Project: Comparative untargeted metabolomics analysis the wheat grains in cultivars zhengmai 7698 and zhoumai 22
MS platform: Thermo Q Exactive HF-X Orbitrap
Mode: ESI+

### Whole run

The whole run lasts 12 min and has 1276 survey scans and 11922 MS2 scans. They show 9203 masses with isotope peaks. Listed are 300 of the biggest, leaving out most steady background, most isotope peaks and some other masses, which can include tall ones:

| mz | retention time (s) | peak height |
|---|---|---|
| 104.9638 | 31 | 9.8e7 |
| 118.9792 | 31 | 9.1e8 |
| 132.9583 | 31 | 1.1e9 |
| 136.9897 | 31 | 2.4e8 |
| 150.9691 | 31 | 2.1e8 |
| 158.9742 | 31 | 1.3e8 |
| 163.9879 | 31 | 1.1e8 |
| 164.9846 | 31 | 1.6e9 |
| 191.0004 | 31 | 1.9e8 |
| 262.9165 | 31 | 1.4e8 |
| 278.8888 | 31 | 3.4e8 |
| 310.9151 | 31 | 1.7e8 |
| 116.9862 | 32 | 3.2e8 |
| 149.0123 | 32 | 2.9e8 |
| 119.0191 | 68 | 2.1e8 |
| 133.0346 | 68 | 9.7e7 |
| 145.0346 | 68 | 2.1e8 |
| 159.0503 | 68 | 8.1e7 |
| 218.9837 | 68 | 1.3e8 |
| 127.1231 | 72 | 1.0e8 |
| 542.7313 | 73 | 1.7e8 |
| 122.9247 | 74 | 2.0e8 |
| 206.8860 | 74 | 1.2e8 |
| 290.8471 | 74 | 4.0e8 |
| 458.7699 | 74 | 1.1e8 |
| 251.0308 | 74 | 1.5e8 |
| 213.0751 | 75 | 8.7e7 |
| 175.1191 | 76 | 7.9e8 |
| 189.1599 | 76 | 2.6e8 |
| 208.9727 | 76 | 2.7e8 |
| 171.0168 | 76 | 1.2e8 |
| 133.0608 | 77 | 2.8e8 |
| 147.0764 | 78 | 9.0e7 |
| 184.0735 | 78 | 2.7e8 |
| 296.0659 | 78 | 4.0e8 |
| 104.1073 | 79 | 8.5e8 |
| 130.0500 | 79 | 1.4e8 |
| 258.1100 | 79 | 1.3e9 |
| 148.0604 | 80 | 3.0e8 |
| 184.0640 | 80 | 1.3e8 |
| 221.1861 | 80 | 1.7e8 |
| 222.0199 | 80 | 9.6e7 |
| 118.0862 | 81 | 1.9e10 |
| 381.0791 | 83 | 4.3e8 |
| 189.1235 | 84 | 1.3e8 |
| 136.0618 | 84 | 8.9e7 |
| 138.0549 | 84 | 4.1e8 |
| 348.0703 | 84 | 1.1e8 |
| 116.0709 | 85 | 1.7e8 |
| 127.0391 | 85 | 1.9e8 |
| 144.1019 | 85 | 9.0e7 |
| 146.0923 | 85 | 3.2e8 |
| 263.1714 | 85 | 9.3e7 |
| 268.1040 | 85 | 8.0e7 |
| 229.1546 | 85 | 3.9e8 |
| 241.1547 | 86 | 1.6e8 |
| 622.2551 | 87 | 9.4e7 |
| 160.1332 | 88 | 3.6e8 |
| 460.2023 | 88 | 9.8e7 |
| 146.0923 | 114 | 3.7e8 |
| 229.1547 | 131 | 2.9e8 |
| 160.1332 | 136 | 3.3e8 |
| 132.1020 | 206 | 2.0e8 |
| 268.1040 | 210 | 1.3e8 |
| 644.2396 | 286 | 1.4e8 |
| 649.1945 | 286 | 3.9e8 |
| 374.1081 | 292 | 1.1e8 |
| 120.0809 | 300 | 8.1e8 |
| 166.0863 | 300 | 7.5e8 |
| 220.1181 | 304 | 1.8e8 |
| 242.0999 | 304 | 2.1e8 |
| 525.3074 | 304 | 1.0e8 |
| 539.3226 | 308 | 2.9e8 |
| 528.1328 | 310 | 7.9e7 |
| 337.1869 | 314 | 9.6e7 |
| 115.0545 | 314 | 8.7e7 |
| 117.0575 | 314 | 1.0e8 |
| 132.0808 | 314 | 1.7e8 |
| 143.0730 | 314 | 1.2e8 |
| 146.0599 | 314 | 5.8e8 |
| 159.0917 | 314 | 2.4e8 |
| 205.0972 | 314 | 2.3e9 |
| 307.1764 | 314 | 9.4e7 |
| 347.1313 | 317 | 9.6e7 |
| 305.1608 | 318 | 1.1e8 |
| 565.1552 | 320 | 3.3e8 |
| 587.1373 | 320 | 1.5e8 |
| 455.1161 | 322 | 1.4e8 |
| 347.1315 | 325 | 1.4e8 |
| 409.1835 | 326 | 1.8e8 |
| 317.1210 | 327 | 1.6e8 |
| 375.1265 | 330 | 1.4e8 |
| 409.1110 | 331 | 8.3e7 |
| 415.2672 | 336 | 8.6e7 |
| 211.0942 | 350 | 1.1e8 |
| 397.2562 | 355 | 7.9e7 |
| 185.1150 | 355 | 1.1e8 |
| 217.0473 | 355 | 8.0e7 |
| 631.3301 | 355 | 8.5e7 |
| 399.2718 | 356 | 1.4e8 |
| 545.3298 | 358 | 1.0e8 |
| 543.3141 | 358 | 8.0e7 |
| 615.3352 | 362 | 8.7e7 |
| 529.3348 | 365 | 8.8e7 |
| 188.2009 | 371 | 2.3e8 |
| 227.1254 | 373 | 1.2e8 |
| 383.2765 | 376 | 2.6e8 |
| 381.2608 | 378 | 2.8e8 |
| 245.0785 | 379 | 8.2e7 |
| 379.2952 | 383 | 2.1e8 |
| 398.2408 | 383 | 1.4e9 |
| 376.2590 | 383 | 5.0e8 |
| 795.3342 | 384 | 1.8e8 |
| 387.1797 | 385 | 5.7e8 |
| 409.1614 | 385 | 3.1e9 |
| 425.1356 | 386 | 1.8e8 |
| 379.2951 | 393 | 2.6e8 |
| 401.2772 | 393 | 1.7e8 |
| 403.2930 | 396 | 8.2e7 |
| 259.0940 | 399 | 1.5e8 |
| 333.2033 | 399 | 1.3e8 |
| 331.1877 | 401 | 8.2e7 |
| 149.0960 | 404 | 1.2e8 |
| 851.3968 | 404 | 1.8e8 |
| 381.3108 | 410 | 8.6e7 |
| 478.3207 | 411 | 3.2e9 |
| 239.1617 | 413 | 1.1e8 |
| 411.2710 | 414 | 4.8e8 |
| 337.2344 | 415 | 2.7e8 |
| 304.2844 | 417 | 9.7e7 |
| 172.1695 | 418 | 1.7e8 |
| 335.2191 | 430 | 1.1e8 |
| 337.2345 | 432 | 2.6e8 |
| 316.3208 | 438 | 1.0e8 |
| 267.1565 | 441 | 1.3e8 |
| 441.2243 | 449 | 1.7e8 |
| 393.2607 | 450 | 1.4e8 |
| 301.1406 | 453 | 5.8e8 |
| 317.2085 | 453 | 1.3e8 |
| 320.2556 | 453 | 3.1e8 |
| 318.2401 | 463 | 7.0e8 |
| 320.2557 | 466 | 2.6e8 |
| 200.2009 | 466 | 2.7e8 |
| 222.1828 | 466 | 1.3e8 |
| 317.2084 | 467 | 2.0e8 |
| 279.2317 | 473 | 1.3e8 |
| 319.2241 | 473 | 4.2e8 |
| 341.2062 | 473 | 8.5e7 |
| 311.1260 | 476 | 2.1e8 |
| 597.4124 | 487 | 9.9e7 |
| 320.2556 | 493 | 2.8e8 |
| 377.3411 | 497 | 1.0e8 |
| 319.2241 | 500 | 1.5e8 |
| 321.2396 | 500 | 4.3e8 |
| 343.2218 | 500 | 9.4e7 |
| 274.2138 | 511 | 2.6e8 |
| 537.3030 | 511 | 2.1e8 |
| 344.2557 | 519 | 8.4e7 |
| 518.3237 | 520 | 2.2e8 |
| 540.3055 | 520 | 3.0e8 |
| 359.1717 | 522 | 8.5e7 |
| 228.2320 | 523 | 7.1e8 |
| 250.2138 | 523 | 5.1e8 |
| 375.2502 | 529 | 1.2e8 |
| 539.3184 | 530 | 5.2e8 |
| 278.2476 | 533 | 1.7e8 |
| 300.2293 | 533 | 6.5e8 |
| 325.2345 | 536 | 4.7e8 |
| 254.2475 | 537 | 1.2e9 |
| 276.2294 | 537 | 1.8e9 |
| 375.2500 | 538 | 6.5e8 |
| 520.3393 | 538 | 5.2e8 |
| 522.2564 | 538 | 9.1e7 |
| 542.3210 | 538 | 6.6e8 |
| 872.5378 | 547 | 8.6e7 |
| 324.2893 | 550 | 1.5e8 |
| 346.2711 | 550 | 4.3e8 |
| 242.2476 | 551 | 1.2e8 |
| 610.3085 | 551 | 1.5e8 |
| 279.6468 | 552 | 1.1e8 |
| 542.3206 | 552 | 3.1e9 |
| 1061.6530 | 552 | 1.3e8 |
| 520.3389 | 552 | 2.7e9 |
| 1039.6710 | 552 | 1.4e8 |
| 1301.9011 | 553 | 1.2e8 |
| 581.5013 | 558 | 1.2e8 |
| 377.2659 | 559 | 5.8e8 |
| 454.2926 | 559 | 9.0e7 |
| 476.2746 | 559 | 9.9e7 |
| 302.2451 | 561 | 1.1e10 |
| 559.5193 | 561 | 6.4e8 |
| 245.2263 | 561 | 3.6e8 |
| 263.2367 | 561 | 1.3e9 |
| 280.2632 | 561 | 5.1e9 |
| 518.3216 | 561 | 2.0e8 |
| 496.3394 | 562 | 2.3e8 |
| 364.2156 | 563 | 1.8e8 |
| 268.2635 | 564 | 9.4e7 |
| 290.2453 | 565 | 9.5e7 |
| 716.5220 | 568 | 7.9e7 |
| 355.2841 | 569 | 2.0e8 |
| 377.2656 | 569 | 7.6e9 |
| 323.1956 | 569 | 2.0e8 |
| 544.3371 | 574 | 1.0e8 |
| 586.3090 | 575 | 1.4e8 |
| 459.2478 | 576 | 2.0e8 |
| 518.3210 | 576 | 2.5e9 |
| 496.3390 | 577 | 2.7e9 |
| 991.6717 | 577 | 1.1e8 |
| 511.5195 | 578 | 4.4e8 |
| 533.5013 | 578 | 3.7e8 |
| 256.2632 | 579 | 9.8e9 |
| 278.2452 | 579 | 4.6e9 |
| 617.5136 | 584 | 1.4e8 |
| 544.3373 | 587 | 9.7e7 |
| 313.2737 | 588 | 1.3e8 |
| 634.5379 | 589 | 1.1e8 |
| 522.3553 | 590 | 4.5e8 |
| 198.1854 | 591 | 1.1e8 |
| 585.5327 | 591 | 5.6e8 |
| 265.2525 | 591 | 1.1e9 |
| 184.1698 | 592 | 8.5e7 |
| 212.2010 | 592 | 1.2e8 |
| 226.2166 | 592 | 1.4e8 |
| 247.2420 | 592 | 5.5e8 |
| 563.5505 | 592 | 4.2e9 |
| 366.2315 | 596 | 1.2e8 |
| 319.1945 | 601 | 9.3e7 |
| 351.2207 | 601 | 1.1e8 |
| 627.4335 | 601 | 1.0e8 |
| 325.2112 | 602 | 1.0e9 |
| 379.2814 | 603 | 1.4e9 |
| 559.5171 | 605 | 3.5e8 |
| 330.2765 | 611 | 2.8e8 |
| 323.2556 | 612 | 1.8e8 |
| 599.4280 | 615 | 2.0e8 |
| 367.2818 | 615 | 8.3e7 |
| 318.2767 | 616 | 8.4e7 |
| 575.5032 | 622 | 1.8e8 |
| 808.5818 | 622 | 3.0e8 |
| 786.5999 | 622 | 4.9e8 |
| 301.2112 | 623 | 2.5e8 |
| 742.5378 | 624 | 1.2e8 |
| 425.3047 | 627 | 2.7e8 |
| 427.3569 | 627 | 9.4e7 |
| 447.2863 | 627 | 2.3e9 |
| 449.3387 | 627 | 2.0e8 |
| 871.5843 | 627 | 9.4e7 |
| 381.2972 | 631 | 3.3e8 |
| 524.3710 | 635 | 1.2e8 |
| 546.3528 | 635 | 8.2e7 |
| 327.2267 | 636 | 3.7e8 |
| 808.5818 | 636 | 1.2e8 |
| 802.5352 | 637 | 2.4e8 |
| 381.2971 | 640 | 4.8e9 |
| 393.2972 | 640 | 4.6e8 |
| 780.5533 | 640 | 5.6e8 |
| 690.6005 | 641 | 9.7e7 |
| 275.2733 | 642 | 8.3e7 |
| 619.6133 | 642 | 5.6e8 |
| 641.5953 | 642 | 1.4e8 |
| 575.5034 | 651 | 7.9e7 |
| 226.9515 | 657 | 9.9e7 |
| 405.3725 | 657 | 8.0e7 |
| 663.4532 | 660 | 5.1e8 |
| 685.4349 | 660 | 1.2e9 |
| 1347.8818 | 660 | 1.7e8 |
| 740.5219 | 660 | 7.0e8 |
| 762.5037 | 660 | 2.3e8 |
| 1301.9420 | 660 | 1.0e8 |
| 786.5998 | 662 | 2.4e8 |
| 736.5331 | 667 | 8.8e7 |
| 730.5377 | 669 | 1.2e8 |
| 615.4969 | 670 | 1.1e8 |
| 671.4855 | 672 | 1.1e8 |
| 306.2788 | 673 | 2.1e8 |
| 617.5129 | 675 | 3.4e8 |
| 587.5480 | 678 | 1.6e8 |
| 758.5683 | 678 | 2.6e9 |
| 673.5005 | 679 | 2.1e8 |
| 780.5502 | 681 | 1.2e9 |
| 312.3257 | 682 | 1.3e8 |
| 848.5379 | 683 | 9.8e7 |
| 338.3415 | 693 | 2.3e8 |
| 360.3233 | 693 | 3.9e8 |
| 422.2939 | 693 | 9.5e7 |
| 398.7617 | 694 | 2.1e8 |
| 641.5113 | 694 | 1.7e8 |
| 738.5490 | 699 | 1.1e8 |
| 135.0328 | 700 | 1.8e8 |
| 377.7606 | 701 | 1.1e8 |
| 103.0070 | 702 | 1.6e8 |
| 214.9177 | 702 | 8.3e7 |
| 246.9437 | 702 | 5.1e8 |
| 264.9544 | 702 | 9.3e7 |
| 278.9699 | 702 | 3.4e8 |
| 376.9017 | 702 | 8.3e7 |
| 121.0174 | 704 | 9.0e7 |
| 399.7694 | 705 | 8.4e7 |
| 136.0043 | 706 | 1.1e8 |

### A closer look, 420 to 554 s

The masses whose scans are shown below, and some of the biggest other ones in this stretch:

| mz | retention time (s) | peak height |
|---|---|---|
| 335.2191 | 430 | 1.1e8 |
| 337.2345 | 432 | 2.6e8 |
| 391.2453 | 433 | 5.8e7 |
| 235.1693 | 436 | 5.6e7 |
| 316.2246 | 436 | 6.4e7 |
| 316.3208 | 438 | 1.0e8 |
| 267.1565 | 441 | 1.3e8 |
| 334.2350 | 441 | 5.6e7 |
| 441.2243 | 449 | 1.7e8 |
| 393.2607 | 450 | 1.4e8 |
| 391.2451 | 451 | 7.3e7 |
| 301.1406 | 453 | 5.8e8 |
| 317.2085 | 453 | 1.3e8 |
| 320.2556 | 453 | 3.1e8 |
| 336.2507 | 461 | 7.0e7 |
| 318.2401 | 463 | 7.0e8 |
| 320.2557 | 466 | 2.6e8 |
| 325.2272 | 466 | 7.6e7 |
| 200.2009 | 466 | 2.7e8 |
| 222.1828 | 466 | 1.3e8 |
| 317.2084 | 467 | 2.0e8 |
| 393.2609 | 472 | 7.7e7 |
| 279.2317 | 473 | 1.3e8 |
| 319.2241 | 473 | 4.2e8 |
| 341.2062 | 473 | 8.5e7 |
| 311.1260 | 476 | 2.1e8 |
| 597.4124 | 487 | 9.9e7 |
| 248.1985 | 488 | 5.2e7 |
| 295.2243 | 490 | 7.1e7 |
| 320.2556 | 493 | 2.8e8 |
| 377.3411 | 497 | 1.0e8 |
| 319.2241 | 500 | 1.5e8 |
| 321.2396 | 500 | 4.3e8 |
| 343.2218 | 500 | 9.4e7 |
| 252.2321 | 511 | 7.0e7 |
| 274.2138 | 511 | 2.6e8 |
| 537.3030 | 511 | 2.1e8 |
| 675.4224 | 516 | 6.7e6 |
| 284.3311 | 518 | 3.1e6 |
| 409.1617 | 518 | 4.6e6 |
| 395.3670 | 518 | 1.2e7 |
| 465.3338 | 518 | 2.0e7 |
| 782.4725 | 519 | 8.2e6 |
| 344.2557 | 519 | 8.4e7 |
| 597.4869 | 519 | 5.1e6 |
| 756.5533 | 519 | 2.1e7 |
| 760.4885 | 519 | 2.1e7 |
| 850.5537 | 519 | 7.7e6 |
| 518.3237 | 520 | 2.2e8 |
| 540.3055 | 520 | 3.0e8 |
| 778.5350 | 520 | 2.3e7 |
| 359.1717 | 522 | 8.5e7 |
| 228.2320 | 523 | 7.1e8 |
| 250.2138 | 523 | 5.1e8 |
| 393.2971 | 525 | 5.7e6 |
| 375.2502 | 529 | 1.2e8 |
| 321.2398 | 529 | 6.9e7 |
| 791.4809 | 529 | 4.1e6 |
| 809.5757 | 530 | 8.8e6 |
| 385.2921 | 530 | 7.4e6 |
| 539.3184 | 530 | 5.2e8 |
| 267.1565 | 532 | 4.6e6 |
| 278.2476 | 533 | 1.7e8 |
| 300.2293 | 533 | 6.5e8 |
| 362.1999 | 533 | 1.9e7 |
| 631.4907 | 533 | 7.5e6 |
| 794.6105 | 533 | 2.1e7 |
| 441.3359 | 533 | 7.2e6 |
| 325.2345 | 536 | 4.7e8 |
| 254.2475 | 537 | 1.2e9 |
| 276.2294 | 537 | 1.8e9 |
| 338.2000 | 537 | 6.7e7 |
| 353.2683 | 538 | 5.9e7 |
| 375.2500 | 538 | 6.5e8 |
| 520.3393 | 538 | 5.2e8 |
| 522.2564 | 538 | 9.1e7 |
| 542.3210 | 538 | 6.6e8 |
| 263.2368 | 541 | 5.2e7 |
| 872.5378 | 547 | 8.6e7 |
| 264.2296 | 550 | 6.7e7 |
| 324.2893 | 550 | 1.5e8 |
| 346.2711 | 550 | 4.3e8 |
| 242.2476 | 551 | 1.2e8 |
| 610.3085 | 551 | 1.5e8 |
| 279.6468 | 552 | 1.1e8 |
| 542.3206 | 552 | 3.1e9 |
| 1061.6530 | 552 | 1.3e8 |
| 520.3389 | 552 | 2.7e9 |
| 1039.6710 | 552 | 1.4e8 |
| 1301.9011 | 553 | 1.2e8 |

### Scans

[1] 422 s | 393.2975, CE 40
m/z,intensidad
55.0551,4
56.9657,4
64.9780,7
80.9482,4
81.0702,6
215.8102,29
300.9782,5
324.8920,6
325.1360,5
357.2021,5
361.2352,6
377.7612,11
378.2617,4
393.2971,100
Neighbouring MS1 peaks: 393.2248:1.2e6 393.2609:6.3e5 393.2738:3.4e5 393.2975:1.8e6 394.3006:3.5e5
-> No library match. No confident formula. Fragments with one fitting formula: 81.0702 C6H9+, 55.0551 C4H7+. The spectrum may be mixed.

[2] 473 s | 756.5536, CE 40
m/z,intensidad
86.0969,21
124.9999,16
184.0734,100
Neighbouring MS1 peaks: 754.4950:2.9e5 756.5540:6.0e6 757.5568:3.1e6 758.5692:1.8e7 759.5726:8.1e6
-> phosphatidylcholine; PC 34:3; C42H78NO8P; [M+H]+.
Peaks:
184.0734 C5H15NO4P+
124.9999 C2H6O4P+
86.0969 C5H12N+

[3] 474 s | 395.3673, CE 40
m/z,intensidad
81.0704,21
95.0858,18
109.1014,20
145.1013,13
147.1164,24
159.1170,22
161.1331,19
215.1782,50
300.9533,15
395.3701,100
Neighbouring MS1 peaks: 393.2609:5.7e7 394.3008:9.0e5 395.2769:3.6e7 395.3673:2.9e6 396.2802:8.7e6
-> Ion formula C29H47+; adduct and structure open. (p = 0.98) Class: Steroids and steroid derivatives. The spectrum may be mixed.
Peaks:
395.3701 C29H47+ precursor
161.1331 C12H17+
159.1170 C12H15+
147.1164 C11H15+
145.1013 C11H13+
109.1014 C8H13+
95.0858 C7H11+
81.0704 C6H9+

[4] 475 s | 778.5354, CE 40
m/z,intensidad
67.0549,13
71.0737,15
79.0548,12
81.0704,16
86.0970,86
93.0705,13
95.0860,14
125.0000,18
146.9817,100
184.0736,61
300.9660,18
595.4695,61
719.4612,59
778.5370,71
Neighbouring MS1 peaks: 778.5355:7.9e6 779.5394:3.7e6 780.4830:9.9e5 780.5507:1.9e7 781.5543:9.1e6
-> Comes out with scan 2, and the two masses fit one molecule, C42H78NO8P, as [M+H]+ there and [M+Na]+ here. That would make the ion C42H78NNaO8P+.
Peaks:
778.5370 C42H78NNaO8P+ precursor
146.9817 C2H5NaO4P+
95.0860 C7H11+
93.0705 C7H9+
86.0970 C5H12N+
81.0704 C6H9+
79.0548 C6H7+
67.0549 C5H7+

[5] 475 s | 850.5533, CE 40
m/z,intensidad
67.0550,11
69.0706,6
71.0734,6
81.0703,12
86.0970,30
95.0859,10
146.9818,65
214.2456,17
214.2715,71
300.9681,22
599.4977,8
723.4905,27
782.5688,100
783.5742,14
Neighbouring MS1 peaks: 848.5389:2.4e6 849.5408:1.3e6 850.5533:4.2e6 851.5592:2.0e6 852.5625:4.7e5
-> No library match. No confident formula. Fragments with one fitting formula: 95.0859 C7H11+, 86.0970 C5H12N+, 81.0703 C6H9+, 69.0706 C5H9+, 67.0550 C5H7+. Possible markers: 86.0970 (leucine or isoleucine immonium).

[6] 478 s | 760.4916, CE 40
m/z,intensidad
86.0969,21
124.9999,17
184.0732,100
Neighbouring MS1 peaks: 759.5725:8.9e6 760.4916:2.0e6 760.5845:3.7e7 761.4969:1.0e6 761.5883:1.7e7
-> Ion formula probably C41H72NNaO8P+. This scan alone may not settle the call. (p = 0.84) The spectrum may be mixed.
Peaks:
86.0969 C5H12N+

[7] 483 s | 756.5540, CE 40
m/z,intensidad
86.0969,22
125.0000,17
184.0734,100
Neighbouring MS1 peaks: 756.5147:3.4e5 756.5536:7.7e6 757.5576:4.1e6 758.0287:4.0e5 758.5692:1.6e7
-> Fragments are those of a phosphatidylcholine. Mass fits PC 34:3, C42H78NO8P, as [M+H]+.
Peaks:
184.0734 C5H15NO4P+
125.0000 C2H6O4P+
86.0969 C5H12N+

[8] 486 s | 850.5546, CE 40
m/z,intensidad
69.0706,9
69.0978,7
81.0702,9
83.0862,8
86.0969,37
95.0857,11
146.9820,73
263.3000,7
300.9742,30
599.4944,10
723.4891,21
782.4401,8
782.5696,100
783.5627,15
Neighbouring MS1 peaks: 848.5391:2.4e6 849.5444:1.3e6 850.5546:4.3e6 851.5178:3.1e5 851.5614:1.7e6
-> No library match. No confident formula. Fragments with one fitting formula: 95.0857 C7H11+, 86.0969 C5H12N+, 83.0862 C6H11+, 81.0702 C6H9+, 69.0706 C5H9+. Possible markers: 86.0969 (leucine or isoleucine immonium).

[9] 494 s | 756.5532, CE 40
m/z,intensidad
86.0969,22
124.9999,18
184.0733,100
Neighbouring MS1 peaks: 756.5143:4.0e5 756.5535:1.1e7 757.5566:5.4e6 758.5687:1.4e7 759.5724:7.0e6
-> PC 34:3, C42H78NO8P, [M+H]+; phosphatidylcholine by its class-specific fragments.
Peaks:
184.0733 C5H15NO4P+
124.9999 C2H6O4P+
86.0969 C5H12N+

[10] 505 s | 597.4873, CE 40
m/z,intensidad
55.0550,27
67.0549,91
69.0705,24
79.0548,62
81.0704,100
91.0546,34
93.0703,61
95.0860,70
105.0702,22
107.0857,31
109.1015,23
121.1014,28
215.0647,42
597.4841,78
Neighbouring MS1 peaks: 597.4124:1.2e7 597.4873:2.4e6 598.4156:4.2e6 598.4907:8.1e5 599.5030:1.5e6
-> Ion formula probably C39H65O4+. The spectrum may be mixed.
Peaks:
597.4841 C39H65O4+ precursor
121.1014 C9H13+
109.1015 C8H13+
107.0857 C8H11+
105.0702 C8H9+
95.0860 C7H11+
93.0703 C7H9+
91.0546 C7H7+
81.0704 C6H9+
79.0548 C6H7+
69.0705 C5H9+
67.0549 C5H7+
55.0550 C4H7+

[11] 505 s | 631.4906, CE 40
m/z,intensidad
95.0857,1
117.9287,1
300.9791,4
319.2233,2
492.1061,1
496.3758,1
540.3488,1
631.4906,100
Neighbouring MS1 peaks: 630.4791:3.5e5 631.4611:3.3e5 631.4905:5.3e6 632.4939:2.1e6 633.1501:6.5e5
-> Ion formula C37H68NaO6+; adduct and structure open. This scan alone may not settle the call.

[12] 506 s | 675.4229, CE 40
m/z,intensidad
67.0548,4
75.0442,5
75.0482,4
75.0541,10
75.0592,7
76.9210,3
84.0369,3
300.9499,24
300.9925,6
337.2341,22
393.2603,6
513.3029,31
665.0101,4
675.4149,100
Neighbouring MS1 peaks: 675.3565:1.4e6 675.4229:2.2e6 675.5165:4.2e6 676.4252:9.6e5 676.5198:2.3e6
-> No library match. No confident formula. Fragments with one fitting formula: 75.0442 C3H7O2+, 67.0548 C5H7+. The spectrum may be mixed.

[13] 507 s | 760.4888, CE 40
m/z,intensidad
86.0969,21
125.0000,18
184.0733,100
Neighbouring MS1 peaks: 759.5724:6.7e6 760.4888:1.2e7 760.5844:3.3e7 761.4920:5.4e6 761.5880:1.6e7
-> Ion formula probably C41H72NNaO8P+. This scan alone may not settle the call. (p = 0.85) The spectrum may be mixed.
Peaks:
86.0969 C5H12N+

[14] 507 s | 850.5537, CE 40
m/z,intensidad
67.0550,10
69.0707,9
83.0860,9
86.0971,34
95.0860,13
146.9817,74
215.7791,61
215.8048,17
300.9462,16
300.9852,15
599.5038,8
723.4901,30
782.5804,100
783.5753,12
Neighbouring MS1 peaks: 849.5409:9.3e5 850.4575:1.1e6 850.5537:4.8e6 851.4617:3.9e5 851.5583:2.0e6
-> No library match. No confident formula. Fragments with one fitting formula: 95.0860 C7H11+, 86.0971 C5H12N+, 83.0860 C6H11+, 69.0707 C5H9+, 67.0550 C5H7+. Possible markers: 86.0971 (leucine or isoleucine immonium).

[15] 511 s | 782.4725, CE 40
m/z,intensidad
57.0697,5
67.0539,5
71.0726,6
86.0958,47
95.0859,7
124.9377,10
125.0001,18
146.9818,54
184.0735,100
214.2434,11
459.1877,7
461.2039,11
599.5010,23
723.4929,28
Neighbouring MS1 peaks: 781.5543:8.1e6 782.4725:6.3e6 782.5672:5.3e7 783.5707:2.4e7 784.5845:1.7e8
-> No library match. No confident formula. Fragments with one fitting formula: 95.0859 C7H11+, 67.0539 C5H7+, 57.0697 C4H9+. The spectrum may be mixed.

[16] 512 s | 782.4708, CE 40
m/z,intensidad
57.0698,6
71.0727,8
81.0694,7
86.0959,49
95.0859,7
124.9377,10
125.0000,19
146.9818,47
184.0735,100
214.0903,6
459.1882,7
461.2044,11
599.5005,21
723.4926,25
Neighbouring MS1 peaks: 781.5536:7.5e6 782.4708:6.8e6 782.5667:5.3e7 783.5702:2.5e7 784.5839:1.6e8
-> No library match. No confident formula. Fragments with one fitting formula: 95.0859 C7H11+, 57.0698 C4H9+. The spectrum may be mixed.

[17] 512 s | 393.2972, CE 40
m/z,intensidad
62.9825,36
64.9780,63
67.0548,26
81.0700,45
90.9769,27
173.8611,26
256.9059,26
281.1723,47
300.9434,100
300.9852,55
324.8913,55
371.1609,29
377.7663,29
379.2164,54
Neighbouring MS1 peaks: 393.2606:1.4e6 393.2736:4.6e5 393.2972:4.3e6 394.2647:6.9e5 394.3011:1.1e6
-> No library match. No confident formula. Fragments with one fitting formula: 81.0700 C6H9+, 67.0548 C5H7+.

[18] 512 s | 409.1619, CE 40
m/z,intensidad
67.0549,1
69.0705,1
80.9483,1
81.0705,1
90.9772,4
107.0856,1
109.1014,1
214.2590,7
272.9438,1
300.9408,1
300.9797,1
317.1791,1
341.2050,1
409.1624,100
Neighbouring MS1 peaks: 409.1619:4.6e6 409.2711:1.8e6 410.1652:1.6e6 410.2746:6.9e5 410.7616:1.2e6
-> Ion formula probably C22H26NaO6+. This scan alone may not settle the call.

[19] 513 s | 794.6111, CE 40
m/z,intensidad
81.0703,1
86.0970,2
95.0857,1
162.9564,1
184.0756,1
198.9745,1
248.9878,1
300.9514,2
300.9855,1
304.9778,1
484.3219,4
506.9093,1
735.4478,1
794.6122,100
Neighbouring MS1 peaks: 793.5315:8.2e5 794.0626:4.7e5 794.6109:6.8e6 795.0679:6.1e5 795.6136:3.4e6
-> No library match. No confident formula. Fragments with one fitting formula: 95.0857 C7H11+, 86.0970 C5H12N+, 81.0703 C6H9+.

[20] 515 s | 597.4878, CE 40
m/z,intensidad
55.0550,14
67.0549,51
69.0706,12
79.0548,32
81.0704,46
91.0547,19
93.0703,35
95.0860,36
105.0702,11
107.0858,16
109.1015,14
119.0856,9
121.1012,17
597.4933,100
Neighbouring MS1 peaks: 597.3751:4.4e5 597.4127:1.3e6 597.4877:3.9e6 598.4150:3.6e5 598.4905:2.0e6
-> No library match. No confident formula. Fragments with one fitting formula: 121.1012 C9H13+, 119.0856 C9H11+, 109.1015 C8H13+, 107.0858 C8H11+, 105.0702 C8H9+, 95.0860 C7H11+, 93.0703 C7H9+, 91.0547 C7H7+, 81.0704 C6H9+, 79.0548 C6H7+, 69.0706 C5H9+, 67.0549 C5H7+, 55.0550 C4H7+. Possible markers: 91.0547 (benzyl or tropylium).

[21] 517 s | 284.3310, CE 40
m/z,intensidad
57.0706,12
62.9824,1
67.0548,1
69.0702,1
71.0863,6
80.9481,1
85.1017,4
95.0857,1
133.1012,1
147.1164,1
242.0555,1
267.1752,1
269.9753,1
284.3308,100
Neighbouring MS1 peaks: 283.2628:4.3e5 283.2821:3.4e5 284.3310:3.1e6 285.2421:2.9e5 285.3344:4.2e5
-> Ion formula C19H42N+; adduct and structure open. (p = 1.00).
Peaks:
284.3308 C19H42N+ precursor
85.1017 C6H13+
71.0863 C5H11+
69.0702 C5H9+
57.0706 C4H9+

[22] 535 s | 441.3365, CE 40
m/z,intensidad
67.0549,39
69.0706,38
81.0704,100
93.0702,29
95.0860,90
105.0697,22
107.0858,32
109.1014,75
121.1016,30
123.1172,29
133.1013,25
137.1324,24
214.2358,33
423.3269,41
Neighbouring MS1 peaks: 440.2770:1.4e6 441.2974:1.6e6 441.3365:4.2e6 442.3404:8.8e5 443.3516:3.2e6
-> Ion formula C29H45O3+; adduct and structure open. (p = 0.99).
Peaks:
423.3269 C29H43O2+ (H2O lost)
137.1324 C10H17+
133.1013 C10H13+
123.1172 C9H15+
121.1016 C9H13+
109.1014 C8H13+
107.0858 C8H11+
105.0697 C8H9+
95.0860 C7H11+
93.0702 C7H9+
81.0704 C6H9+
69.0706 C5H9+
67.0549 C5H7+

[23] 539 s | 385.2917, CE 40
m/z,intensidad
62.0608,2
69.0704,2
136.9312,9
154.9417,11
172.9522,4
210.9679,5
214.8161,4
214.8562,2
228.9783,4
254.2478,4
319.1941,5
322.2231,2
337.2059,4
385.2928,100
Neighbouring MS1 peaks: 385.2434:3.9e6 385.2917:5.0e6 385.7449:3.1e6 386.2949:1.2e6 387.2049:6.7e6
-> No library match. No confident formula. Fragments with one fitting formula: 69.0704 C5H9+, 62.0608 C2H8NO+. The spectrum may be mixed.

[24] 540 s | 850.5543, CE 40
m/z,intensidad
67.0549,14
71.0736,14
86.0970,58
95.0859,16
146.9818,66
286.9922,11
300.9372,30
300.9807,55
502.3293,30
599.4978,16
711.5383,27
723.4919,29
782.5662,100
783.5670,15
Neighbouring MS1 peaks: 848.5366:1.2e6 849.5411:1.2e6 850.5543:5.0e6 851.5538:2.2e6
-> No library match. No confident formula. Fragments with one fitting formula: 95.0859 C7H11+, 86.0970 C5H12N+, 67.0549 C5H7+. Possible markers: 86.0970 (leucine or isoleucine immonium).

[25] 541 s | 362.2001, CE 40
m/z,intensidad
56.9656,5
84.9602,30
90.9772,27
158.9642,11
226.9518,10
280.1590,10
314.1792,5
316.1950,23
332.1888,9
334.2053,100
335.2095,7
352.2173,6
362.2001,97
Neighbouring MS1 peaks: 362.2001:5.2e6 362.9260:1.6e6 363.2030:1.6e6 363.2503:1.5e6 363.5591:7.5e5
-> Probably not a sample metabolite as such: calcium adduct ion, CaC16H35N2O2Cl+. (p = 0.57)

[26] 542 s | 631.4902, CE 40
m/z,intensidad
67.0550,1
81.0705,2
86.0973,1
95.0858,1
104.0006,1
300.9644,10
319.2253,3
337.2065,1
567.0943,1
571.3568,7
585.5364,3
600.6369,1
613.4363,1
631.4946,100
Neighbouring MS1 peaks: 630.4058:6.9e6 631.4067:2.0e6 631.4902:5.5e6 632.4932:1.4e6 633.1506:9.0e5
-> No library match. No confident formula. Fragments with one fitting formula: 95.0858 C7H11+, 86.0973 C5H12N+, 81.0705 C6H9+, 67.0550 C5H7+. Possible markers: 86.0973 (leucine or isoleucine immonium).

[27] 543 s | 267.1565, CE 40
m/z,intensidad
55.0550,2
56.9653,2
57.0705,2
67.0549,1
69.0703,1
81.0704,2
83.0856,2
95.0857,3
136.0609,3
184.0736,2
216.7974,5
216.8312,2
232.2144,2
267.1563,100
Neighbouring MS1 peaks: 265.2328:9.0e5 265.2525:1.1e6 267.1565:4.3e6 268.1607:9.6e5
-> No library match. No confident formula. Fragments with one fitting formula: 95.0857 C7H11+, 83.0856 C6H11+, 81.0704 C6H9+, 69.0703 C5H9+, 67.0549 C5H7+, 57.0705 C4H9+, 55.0550 C4H7+.

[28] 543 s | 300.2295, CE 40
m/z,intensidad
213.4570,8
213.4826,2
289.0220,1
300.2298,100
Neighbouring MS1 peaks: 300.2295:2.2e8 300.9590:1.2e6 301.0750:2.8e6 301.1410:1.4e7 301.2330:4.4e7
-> Ion formula C18H31NNaO+; adduct and structure open. Another ion of the same compound would help confirm this.

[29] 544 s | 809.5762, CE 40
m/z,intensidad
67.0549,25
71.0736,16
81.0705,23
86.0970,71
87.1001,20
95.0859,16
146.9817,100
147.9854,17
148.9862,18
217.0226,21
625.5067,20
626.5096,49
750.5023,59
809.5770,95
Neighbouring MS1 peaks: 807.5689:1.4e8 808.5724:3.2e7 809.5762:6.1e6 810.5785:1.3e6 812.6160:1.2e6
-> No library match. No confident formula. Fragments with one fitting formula: 95.0859 C7H11+, 86.0970 C5H12N+, 81.0705 C6H9+, 67.0549 C5H7+.

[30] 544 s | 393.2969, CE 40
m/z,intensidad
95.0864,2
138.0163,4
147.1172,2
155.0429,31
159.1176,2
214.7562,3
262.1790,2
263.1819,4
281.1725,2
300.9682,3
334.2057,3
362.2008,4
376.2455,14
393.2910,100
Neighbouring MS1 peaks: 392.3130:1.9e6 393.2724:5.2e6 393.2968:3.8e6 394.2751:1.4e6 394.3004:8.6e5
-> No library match. No confident formula. Fragments with one fitting formula: 159.1176 C12H15+, 147.1172 C11H15+, 95.0864 C7H11+. The spectrum may be mixed.

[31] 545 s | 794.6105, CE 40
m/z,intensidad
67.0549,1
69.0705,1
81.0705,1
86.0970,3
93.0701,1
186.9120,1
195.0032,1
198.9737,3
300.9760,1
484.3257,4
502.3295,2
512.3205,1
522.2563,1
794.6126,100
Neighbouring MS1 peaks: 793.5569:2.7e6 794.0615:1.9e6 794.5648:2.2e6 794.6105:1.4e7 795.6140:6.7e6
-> Ion formula probably C44H85NNaO9+. Another ion of the same compound would help confirm this. (p = 0.87).
Peaks:
794.6126 C44H85NNaO9+ precursor
512.3205 C25H47NNaO8+
484.3257 C24H47NNaO7+
93.0701 C7H9+
86.0970 C5H12N+
81.0705 C6H9+
69.0705 C5H9+
67.0549 C5H7+

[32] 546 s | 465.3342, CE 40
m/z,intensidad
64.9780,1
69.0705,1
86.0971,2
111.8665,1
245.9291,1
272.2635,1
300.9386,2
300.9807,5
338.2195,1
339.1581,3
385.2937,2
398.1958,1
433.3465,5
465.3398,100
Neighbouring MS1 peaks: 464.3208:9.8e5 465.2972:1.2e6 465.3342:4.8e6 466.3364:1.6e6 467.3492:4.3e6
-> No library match. No confident formula. Fragments with one fitting formula: 86.0971 C5H12N+, 69.0705 C5H9+. Possible markers: 86.0971 (leucine or isoleucine immonium).

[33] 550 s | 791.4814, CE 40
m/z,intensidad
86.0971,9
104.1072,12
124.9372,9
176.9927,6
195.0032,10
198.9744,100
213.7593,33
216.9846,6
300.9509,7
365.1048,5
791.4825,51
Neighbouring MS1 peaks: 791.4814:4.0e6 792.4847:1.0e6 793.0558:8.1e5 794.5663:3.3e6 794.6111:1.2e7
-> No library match. No confident formula. Fragments with one fitting formula: 104.1072 C5H14NO+, 86.0971 C5H12N+.

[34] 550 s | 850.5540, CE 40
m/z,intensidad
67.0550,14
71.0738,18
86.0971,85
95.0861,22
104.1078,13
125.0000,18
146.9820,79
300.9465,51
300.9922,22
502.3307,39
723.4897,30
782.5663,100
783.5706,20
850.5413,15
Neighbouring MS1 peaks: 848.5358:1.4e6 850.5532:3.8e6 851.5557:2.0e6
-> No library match. No confident formula. Fragments with one fitting formula: 104.1078 C5H14NO+, 95.0861 C7H11+, 86.0971 C5H12N+, 67.0550 C5H7+. Possible markers: 86.0971 (leucine or isoleucine immonium).

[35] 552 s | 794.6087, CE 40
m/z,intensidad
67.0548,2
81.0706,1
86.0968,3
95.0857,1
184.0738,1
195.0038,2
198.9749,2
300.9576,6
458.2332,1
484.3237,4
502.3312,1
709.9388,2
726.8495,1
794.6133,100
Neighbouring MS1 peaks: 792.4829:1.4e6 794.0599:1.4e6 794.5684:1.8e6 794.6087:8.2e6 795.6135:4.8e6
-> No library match. No confident formula. Fragments with one fitting formula: 95.0857 C7H11+, 86.0968 C5H12N+, 81.0706 C6H9+, 67.0548 C5H7+.

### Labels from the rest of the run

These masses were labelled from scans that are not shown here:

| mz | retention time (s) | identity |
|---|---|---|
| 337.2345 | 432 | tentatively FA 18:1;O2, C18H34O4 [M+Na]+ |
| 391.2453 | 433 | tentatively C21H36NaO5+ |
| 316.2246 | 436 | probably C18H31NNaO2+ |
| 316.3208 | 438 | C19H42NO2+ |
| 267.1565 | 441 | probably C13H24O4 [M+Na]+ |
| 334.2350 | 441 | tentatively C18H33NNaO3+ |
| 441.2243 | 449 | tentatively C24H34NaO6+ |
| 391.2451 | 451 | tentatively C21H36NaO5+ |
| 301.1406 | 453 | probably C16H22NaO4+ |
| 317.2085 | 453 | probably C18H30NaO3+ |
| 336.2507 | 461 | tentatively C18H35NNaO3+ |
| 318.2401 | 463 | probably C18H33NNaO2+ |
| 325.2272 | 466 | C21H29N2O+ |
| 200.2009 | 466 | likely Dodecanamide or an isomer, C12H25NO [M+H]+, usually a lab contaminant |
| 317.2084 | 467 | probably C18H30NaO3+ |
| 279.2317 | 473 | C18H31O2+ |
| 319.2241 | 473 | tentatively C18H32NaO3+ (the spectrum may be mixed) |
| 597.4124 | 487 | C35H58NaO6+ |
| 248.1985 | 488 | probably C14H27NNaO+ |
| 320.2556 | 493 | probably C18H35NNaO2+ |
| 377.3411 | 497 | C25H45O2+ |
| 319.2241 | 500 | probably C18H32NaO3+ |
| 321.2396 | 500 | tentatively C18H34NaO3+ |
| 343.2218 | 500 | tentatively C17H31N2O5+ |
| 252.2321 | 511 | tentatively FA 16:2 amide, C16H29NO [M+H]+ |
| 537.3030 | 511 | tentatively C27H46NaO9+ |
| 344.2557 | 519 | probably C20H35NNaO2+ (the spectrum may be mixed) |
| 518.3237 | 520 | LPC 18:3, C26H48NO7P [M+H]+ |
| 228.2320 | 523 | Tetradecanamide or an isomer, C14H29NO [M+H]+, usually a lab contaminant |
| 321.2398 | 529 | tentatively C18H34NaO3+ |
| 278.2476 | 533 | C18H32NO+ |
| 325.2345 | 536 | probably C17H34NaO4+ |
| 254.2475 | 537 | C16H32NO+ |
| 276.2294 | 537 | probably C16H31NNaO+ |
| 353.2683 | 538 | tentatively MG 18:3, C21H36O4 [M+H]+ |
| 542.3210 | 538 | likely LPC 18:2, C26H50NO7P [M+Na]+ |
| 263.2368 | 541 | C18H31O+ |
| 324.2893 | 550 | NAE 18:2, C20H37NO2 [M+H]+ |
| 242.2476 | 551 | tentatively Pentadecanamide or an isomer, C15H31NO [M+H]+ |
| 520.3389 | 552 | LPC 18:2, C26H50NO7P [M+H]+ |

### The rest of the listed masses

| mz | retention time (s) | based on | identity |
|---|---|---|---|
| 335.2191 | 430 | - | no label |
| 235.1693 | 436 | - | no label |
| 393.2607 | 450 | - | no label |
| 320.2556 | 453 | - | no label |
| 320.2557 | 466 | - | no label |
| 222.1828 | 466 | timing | probably [M+Na]+ of the molecule that gives 200.2009 (likely Dodecanamide or an isomer), usually a lab contaminant |
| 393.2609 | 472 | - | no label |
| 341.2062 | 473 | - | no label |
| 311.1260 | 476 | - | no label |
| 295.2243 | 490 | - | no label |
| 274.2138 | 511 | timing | probably [M+Na]+ of the molecule that gives 252.2321 (tentatively FA 16:2 amide) |
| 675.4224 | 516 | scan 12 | no label |
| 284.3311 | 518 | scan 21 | C19H42N+ |
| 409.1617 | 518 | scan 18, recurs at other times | tentatively C22H26NaO6+ (perhaps background, or a peak's tail) |
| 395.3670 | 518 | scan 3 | C29H47+ (the spectrum may be mixed) |
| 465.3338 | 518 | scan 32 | no label |
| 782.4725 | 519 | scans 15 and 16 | no label |
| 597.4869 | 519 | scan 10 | tentatively C39H65O4+ (the spectrum may be mixed) |
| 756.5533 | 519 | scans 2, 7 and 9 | PC 34:3, C42H78NO8P [M+H]+ |
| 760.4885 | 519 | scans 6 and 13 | tentatively C41H72NNaO8P+ (the spectrum may be mixed) |
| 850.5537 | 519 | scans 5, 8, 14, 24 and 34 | no label |
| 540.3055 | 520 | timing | probably [M+Na]+ of the molecule that gives 518.3237 (LPC 18:3) |
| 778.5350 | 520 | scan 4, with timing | probably [M+Na]+ of the molecule that gives 756.5533 (PC 34:3) |
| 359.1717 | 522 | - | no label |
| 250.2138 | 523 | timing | probably [M+Na]+ of the molecule that gives 228.2320 (Tetradecanamide or an isomer), usually a lab contaminant |
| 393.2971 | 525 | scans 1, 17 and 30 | no label |
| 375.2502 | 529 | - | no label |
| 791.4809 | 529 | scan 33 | no label |
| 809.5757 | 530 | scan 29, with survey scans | probably an isotope peak of 806.5648 |
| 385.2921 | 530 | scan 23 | no label |
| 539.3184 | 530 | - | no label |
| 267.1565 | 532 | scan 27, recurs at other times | no label (perhaps background, or a peak's tail) |
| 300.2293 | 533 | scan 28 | probably C18H31NNaO+ |
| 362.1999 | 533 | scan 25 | probably a calcium adduct ion |
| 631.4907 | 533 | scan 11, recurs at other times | probably C37H68NaO6+ (perhaps background, or a peak's tail) |
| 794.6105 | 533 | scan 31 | tentatively C44H85NNaO9+ |
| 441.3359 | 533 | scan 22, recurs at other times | C29H45O3+ (perhaps background, or a peak's tail) |
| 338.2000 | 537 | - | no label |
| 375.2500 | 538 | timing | probably [M+Na]+ of the molecule that gives 353.2683 (tentatively MG 18:3) |
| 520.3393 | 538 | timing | probably [M+H]+ of the molecule that gives 542.3210 (likely LPC 18:2) |
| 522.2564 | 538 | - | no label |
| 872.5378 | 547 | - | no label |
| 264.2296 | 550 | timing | probably [M+Na]+ of the molecule that gives 242.2476 (tentatively Pentadecanamide or an isomer) |
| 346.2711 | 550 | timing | probably [M+Na]+ of the molecule that gives 324.2893 (NAE 18:2) |
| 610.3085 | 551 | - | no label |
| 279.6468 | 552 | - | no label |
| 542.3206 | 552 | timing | probably [M+Na]+ of the molecule that gives 520.3389 (LPC 18:2) |
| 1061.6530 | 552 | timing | probably [2M+Na]+ of the molecule that gives 520.3389 (LPC 18:2) |
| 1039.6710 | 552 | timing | probably [2M+H]+ of the molecule that gives 520.3389 (LPC 18:2) |
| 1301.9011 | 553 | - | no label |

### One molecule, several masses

- At 466 s, 2 masses probably come from one molecule, likely Dodecanamide or an isomer (C12H25NO), usually a lab contaminant: 200.2009 [M+H]+ and 222.1828 [M+Na]+.
- At 511 s, 2 masses probably come from one molecule, tentatively FA 16:2 amide (C16H29NO): 252.2321 [M+H]+ and 274.2138 [M+Na]+.
- At 519 s, 2 masses probably come from one molecule, PC 34:3 (C42H78NO8P): 756.5533 [M+H]+ and 778.5350 [M+Na]+.
- At 520 s, 2 masses probably come from one molecule, LPC 18:3 (C26H48NO7P): 518.3237 [M+H]+ and 540.3055 [M+Na]+.
- At 523 s, 2 masses probably come from one molecule, Tetradecanamide or an isomer (C14H29NO), usually a lab contaminant: 228.2320 [M+H]+ and 250.2138 [M+Na]+.
- At 538 s, 2 masses probably come from one molecule, tentatively MG 18:3 (C21H36O4): 353.2683 [M+H]+ and 375.2500 [M+Na]+.
- At 538 s, 2 masses probably come from one molecule, likely LPC 18:2 (C26H50NO7P): 542.3210 [M+Na]+ and 520.3393 [M+H]+.
- At 550 s, 2 masses probably come from one molecule, NAE 18:2 (C20H37NO2): 324.2893 [M+H]+ and 346.2711 [M+Na]+.
- At 551 s, 2 masses probably come from one molecule, tentatively Pentadecanamide or an isomer (C15H31NO): 242.2476 [M+H]+ and 264.2296 [M+Na]+.
- At 552 s, 4 masses probably come from one molecule, LPC 18:2 (C26H50NO7P): 520.3389 [M+H]+, 542.3206 [M+Na]+, 1039.6710 [2M+H]+ and 1061.6530 [2M+Na]+.